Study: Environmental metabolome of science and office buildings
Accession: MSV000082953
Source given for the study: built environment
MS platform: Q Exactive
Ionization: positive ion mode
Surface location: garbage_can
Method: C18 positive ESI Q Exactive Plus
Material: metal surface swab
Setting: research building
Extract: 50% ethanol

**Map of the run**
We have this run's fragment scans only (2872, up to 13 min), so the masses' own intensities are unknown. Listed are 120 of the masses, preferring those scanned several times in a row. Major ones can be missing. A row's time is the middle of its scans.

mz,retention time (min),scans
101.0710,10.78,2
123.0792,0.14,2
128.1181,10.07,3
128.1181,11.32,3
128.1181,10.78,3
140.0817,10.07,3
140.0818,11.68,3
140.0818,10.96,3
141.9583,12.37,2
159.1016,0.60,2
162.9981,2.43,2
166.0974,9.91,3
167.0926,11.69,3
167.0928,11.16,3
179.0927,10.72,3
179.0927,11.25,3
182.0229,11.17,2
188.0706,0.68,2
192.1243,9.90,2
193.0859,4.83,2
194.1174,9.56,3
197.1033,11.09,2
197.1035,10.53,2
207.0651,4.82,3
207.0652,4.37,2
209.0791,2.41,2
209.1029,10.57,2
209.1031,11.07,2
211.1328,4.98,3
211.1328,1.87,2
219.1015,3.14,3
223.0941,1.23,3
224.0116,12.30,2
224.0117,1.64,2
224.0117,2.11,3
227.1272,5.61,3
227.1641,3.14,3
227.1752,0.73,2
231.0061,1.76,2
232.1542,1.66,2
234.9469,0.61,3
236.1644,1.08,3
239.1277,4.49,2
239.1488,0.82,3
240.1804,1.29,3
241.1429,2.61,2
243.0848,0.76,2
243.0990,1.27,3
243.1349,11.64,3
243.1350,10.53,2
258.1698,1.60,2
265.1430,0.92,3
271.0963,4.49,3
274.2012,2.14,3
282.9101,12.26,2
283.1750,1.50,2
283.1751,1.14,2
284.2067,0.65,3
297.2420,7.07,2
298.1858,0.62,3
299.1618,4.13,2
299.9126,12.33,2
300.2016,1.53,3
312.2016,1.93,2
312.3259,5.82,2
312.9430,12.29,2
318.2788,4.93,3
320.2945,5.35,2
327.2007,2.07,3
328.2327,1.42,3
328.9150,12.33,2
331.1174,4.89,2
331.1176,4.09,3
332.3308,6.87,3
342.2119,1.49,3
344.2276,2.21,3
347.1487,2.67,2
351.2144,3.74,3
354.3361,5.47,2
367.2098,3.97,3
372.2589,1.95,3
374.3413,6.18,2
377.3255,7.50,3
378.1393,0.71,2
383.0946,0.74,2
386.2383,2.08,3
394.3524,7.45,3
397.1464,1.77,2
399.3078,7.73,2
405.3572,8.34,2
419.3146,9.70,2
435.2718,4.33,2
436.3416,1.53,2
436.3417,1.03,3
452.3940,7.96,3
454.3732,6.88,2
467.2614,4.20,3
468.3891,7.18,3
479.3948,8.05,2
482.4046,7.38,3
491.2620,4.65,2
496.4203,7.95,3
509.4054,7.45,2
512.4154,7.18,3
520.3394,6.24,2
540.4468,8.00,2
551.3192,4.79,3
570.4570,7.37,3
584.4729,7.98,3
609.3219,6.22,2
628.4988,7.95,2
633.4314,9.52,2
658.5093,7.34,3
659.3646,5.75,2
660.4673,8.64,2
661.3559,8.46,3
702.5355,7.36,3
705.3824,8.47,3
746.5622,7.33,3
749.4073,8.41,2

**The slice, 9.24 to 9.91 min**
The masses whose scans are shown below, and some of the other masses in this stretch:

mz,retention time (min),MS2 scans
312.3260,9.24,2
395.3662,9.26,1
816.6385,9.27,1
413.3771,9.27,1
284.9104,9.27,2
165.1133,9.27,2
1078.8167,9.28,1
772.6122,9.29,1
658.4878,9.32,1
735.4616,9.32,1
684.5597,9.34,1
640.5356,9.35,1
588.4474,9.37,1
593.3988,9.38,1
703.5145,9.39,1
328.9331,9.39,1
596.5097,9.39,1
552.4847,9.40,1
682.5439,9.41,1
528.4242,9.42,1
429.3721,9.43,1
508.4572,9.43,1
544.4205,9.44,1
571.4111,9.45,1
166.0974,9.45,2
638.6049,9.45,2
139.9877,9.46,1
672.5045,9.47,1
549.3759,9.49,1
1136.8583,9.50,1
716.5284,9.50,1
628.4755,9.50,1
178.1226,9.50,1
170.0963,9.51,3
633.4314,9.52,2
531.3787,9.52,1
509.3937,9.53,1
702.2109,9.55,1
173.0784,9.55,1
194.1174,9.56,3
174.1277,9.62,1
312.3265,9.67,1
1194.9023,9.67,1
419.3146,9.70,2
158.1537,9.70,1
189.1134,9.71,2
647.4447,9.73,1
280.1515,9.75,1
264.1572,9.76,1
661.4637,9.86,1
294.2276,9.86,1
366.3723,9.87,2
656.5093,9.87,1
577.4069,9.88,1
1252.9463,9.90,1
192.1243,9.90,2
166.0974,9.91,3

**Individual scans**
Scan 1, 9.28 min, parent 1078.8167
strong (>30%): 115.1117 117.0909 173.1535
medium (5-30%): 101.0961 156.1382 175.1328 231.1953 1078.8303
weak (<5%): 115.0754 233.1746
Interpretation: Fragments with one fitting formula: 173.1535 C10H21O2+, 156.1382 C9H18NO+, 117.0909 C6H13O2+, 115.1117 C7H15O+, 101.0961 C6H13O+.

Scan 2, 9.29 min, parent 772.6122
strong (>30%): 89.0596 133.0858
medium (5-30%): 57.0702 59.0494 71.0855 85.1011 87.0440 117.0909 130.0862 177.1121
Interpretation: Tentatively CCCCCCCCCCCCCCCCCCOCCOCCOCCOCCOCCOCCOCCOCCOCCOCCOCCO or a related isomer (C40H82O12, [M+NH4]+). (p = 0.57). Likely class: Organooxygen compounds.
Peak assignments: m/z 57.0702 C4H9+; m/z 59.0494 C3H7O+; m/z 71.0855 C5H11+; m/z 85.1011 C6H13+; m/z 87.0440 C4H7O2+; m/z 89.0596 C4H9O2+; m/z 117.0909 C6H13O2+; m/z 133.0858 C6H13O3+; m/z 177.1121 C8H17O4+

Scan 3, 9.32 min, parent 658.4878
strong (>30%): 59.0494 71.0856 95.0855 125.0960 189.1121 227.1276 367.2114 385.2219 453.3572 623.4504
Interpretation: Ion formula probably C36H68NO9+.
Peak assignments: m/z 59.0494 C3H7O+; m/z 71.0856 C5H11+; m/z 95.0855 C7H11+; m/z 125.0960 C8H13O+; m/z 189.1121 C9H17O4+; m/z 227.1276 C12H19O4+; m/z 385.2219 C20H33O7+; m/z 453.3572 C27H49O5+; m/z 623.4504 C36H63O8+ (H2O + NH3 lost)

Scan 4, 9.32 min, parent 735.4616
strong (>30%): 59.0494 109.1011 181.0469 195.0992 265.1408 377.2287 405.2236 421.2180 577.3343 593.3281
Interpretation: Fragments with one fitting formula: 109.1011 C8H13+, 59.0494 C3H7O+.

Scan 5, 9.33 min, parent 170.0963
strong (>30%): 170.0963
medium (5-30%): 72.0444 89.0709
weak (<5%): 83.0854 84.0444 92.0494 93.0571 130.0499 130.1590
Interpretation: The ion is C12H12N+.

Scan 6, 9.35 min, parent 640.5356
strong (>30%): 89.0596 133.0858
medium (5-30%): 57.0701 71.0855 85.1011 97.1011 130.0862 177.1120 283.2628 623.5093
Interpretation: Tentatively CCCCCCCCCCCCCCCCCCOCCOCCOCCOCCOCCOCCOCCOCCO or a related isomer (C34H70O9, [M+NH4]+). (p = 0.60). Likely class: Organooxygen compounds.
Peak assignments: m/z 57.0701 C4H9+; m/z 71.0855 C5H11+; m/z 85.1011 C6H13+; m/z 97.1011 C7H13+; m/z 283.2628 C18H35O2+; m/z 623.5093 C34H71O9+ (NH3 lost)

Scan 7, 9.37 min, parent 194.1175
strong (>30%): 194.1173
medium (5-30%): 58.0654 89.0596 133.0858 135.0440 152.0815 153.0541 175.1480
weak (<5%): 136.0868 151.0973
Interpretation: C11H16NO2+; most likely C11H15NO2 as [M+H]+. No structure assigned. (p = 0.83).
Peak assignments: m/z 58.0654 C3H8N+; m/z 135.0440 C8H7O2+ (C3H9N lost); m/z 194.1173 precursor

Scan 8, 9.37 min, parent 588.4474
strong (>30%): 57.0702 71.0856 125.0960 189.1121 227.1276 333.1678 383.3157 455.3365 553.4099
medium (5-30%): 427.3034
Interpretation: Ion formula probably C32H62NO8+.
Peak assignments: m/z 57.0702 C4H9+; m/z 71.0856 C5H11+; m/z 125.0960 C8H13O+; m/z 189.1121 C9H17O4+; m/z 227.1276 C12H19O4+; m/z 383.3157 C23H43O4+; m/z 455.3365 C26H47O6+; m/z 553.4099 C32H57O7+ (H2O + NH3 lost)

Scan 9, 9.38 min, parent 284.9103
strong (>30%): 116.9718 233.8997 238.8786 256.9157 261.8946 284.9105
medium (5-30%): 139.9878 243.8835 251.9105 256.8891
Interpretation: Reads as inorganic or metal-containing ion. (p = 0.80)

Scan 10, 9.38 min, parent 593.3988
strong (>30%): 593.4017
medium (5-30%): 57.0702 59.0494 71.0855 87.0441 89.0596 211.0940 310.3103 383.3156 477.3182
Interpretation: Fragments with one fitting formula: 89.0596 C4H9O2+, 87.0441 C4H7O2+, 71.0855 C5H11+, 59.0494 C3H7O+, 57.0702 C4H9+. Commonly read as 89.0596 (polyethylene glycol unit), though other structures fit.

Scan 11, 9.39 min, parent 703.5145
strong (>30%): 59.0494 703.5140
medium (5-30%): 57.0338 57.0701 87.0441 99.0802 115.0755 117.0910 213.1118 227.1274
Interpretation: Ranked ion formulas (unconfirmed): C42H71O8+ 0.87. If right, neutral C42H70O8, [M+H]+. Under C42H71O8+: assigned ions: 227.1274 C12H19O4+, 213.1118 C11H17O4+, 117.0910 C6H13O2+, 115.0755 C6H11O2+, 99.0802 C6H11O+, 87.0441 C4H7O2+, 59.0494 C3H7O+, 57.0701 C4H9+, 57.0338 C3H5O+.

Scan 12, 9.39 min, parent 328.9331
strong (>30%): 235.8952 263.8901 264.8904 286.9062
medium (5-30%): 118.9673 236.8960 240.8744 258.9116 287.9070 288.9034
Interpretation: Reads as inorganic or metal-containing ion. (p = 0.80)

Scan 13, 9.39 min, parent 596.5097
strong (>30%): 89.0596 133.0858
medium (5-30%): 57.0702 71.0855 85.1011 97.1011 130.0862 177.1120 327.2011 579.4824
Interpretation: Tentatively CCCCCCCCCCCCCCCCCCOCCOCCOCCOCCOCCOCCOCCO or a related isomer (C32H66O8, [M+NH4]+). (p = 0.51). Likely class: Organooxygen compounds.
Peak assignments: m/z 57.0702 C4H9+; m/z 71.0855 C5H11+; m/z 85.1011 C6H13+; m/z 97.1011 C7H13+; m/z 327.2011 C14H31O8+; m/z 579.4824 C32H67O8+ (NH3 lost)

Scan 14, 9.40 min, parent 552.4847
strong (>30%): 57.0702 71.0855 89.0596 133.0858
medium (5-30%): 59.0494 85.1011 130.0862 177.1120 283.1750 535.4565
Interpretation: Tentatively CCCCCCCCCCCCCCCCCCOCCOCCOCCOCCOCCOCCO or a related isomer (C30H62O7, [M+NH4]+). (p = 0.66). Likely class: Organooxygen compounds.
Peak assignments: m/z 57.0702 C4H9+; m/z 59.0494 C3H7O+; m/z 71.0855 C5H11+; m/z 85.1011 C6H13+; m/z 283.1750 C12H27O7+; m/z 535.4565 C30H63O7+ (NH3 lost)

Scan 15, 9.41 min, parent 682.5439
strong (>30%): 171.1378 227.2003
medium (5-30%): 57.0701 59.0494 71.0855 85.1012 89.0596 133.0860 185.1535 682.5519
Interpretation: Fragments with one fitting formula: 171.1378 C10H19O2+, 133.0860 C6H13O3+, 89.0596 C4H9O2+, 85.1012 C6H13+, 71.0855 C5H11+, 59.0494 C3H7O+, 57.0701 C4H9+. Commonly read as 89.0596 (polyethylene glycol unit), though other structures fit. Ranked ion formulas (unconfirmed): C40H76NO5S+ 0.08.

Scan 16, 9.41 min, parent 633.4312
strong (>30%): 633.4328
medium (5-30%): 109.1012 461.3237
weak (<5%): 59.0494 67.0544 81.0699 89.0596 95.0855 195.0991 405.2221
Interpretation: Fragments with one fitting formula: 109.1012 C8H13+, 95.0855 C7H11+, 89.0596 C4H9O2+, 81.0699 C6H9+, 67.0544 C5H7+, 59.0494 C3H7O+. Commonly read as 89.0596 (polyethylene glycol unit), though other structures fit.

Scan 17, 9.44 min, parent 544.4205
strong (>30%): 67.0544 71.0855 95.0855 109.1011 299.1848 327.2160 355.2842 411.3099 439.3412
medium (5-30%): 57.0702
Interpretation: Ion formula probably C30H58NO7+. (p = 0.87).
Peak assignments: m/z 57.0702 C4H9+; m/z 67.0544 C5H7+; m/z 71.0855 C5H11+; m/z 95.0855 C7H11+; m/z 109.1011 C8H13+; m/z 299.1848 C16H27O5+; m/z 327.2160 C18H31O5+; m/z 355.2842 C21H39O4+; m/z 411.3099 C24H43O5+; m/z 439.3412 C26H47O5+

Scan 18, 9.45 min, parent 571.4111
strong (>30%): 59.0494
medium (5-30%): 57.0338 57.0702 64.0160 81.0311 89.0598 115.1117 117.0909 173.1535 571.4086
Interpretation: Fragments with one fitting formula: 173.1535 C10H21O2+, 117.0909 C6H13O2+, 115.1117 C7H15O+, 89.0598 C4H9O2+, 59.0494 C3H7O+, 57.0702 C4H9+, 57.0338 C3H5O+. Ranked ion formulas (unconfirmed): C34H55N2O5+ 0.26.

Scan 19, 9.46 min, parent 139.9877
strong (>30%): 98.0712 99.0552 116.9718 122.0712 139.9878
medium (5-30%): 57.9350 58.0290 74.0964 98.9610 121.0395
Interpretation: Not annotated.

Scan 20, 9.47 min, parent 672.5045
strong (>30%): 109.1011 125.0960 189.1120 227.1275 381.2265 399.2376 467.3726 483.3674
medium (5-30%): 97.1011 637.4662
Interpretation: Ion formula probably C37H70NO9+.
Peak assignments: m/z 97.1011 C7H13+; m/z 109.1011 C8H13+; m/z 125.0960 C8H13O+; m/z 189.1120 C9H17O4+; m/z 227.1275 C12H19O4+; m/z 399.2376 C21H35O7+; m/z 467.3726 C28H51O5+; m/z 483.3674 C28H51O6+; m/z 637.4662 C37H65O8+ (H2O + NH3 lost)

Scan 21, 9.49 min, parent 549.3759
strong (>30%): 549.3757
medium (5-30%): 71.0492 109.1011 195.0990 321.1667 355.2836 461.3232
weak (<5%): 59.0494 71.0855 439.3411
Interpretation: Ion formula probably C30H54NaO7+. (p = 0.57).
Peak assignments: m/z 59.0494 C3H7O+; m/z 71.0492 C4H7O+; m/z 71.0855 C5H11+; m/z 109.1011 C8H13+; m/z 195.0990 C9H16NaO3+; m/z 321.1667 C16H26NaO5+; m/z 355.2836 C21H39O4+; m/z 439.3411 C26H47O5+; m/z 461.3232 C26H46NaO5+ (C4H8O2 lost); m/z 549.3757 precursor

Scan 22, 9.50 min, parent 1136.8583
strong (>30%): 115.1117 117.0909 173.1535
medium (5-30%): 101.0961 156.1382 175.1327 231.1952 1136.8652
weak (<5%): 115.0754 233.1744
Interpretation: Fragments with one fitting formula: 173.1535 C10H21O2+, 156.1382 C9H18NO+, 117.0909 C6H13O2+, 115.1117 C7H15O+, 101.0961 C6H13O+.

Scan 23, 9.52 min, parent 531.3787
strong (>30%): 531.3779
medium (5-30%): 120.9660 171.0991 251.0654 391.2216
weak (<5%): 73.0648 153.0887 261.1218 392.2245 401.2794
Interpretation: Fragments with one fitting formula: 73.0648 C4H9O+. Ranked ion formulas (unconfirmed): C27H57NaO6P+ 0.14.

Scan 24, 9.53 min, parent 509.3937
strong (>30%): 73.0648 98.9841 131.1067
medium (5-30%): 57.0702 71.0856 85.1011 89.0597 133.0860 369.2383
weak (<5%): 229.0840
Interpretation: Fragments with one fitting formula: 133.0860 C6H13O3+, 131.1067 C7H15O2+, 89.0597 C4H9O2+, 85.1011 C6H13+, 73.0648 C4H9O+, 71.0856 C5H11+, 57.0702 C4H9+.

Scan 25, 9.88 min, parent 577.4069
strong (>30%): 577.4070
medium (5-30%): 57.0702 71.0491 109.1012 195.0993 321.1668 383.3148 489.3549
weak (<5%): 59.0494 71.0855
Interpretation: Ion formula probably C32H58NaO7+.
Peak assignments: m/z 57.0702 C4H9+; m/z 59.0494 C3H7O+; m/z 71.0491 C4H7O+; m/z 71.0855 C5H11+; m/z 109.1012 C8H13+; m/z 195.0993 C9H16NaO3+; m/z 321.1668 C16H26NaO5+; m/z 383.3148 C23H43O4+; m/z 489.3549 C28H50NaO5+ (C4H8O2 lost); m/z 577.4070 precursor

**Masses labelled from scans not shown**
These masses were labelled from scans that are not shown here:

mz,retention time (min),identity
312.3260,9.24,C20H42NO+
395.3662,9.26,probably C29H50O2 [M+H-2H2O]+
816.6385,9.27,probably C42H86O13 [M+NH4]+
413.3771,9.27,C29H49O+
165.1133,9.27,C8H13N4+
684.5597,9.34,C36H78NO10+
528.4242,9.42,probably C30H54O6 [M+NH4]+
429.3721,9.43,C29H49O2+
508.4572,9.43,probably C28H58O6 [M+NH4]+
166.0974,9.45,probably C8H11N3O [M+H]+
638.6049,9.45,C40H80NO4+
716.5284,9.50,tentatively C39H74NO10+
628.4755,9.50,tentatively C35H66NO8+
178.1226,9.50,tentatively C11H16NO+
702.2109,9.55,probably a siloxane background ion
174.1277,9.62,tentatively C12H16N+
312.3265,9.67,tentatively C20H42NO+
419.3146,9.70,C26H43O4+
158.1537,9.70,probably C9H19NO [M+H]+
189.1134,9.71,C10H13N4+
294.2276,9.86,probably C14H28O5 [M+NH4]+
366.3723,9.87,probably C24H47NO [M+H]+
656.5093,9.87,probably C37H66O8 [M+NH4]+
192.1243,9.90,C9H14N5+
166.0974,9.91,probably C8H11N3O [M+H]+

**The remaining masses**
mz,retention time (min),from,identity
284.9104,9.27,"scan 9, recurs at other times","probably an inorganic or metal-containing ion (perhaps background, or a peak's tail)"
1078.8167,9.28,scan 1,unlabelled
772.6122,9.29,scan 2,"tentatively CCCCCCCCCCCCCCCCCCOCCOCCOCCOCCOCCOCCOCCOCCOCCOCCOCCO or an isomer, C40H82O12 [M+NH4]+, usually a lab contaminant"
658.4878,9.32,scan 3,tentatively C36H68NO9+
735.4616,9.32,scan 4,unlabelled
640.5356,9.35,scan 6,"tentatively CCCCCCCCCCCCCCCCCCOCCOCCOCCOCCOCCOCCOCCOCCO or an isomer, C34H70O9 [M+NH4]+, usually a lab contaminant"
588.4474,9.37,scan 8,tentatively C32H62NO8+
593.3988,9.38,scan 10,unlabelled
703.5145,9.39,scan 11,unlabelled
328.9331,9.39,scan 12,probably an inorganic or metal-containing ion
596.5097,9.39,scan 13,"tentatively CCCCCCCCCCCCCCCCCCOCCOCCOCCOCCOCCOCCOCCO or an isomer, C32H66O8 [M+NH4]+, usually a lab contaminant"
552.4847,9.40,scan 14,"tentatively CCCCCCCCCCCCCCCCCCOCCOCCOCCOCCOCCOCCO or an isomer, C30H62O7 [M+NH4]+, usually a lab contaminant"
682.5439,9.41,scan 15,unlabelled
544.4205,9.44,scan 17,tentatively C30H58NO7+
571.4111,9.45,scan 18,unlabelled
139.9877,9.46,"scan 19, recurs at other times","unlabelled (perhaps background, or a peak's tail)"
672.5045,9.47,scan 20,tentatively C37H70NO9+
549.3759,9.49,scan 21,tentatively C30H54NaO7+
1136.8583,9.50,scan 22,unlabelled
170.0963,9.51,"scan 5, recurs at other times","probably C12H12N+ (perhaps background, or a peak's tail)"
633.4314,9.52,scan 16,unlabelled
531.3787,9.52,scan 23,unlabelled
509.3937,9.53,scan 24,unlabelled
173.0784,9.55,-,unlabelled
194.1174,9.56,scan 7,probably C11H15NO2 [M+H]+
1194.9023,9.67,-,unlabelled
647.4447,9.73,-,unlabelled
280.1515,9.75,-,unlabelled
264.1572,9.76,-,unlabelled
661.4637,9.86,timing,probably [M+Na]+ of the molecule that gives 656.5093 (C37H66O8)
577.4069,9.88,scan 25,tentatively C32H58NaO7+
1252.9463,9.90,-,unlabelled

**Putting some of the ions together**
- At 9.87 min, 2 masses probably come from one molecule, C37H66O8: 656.5093 [M+NH4]+ and 661.4637 [M+Na]+.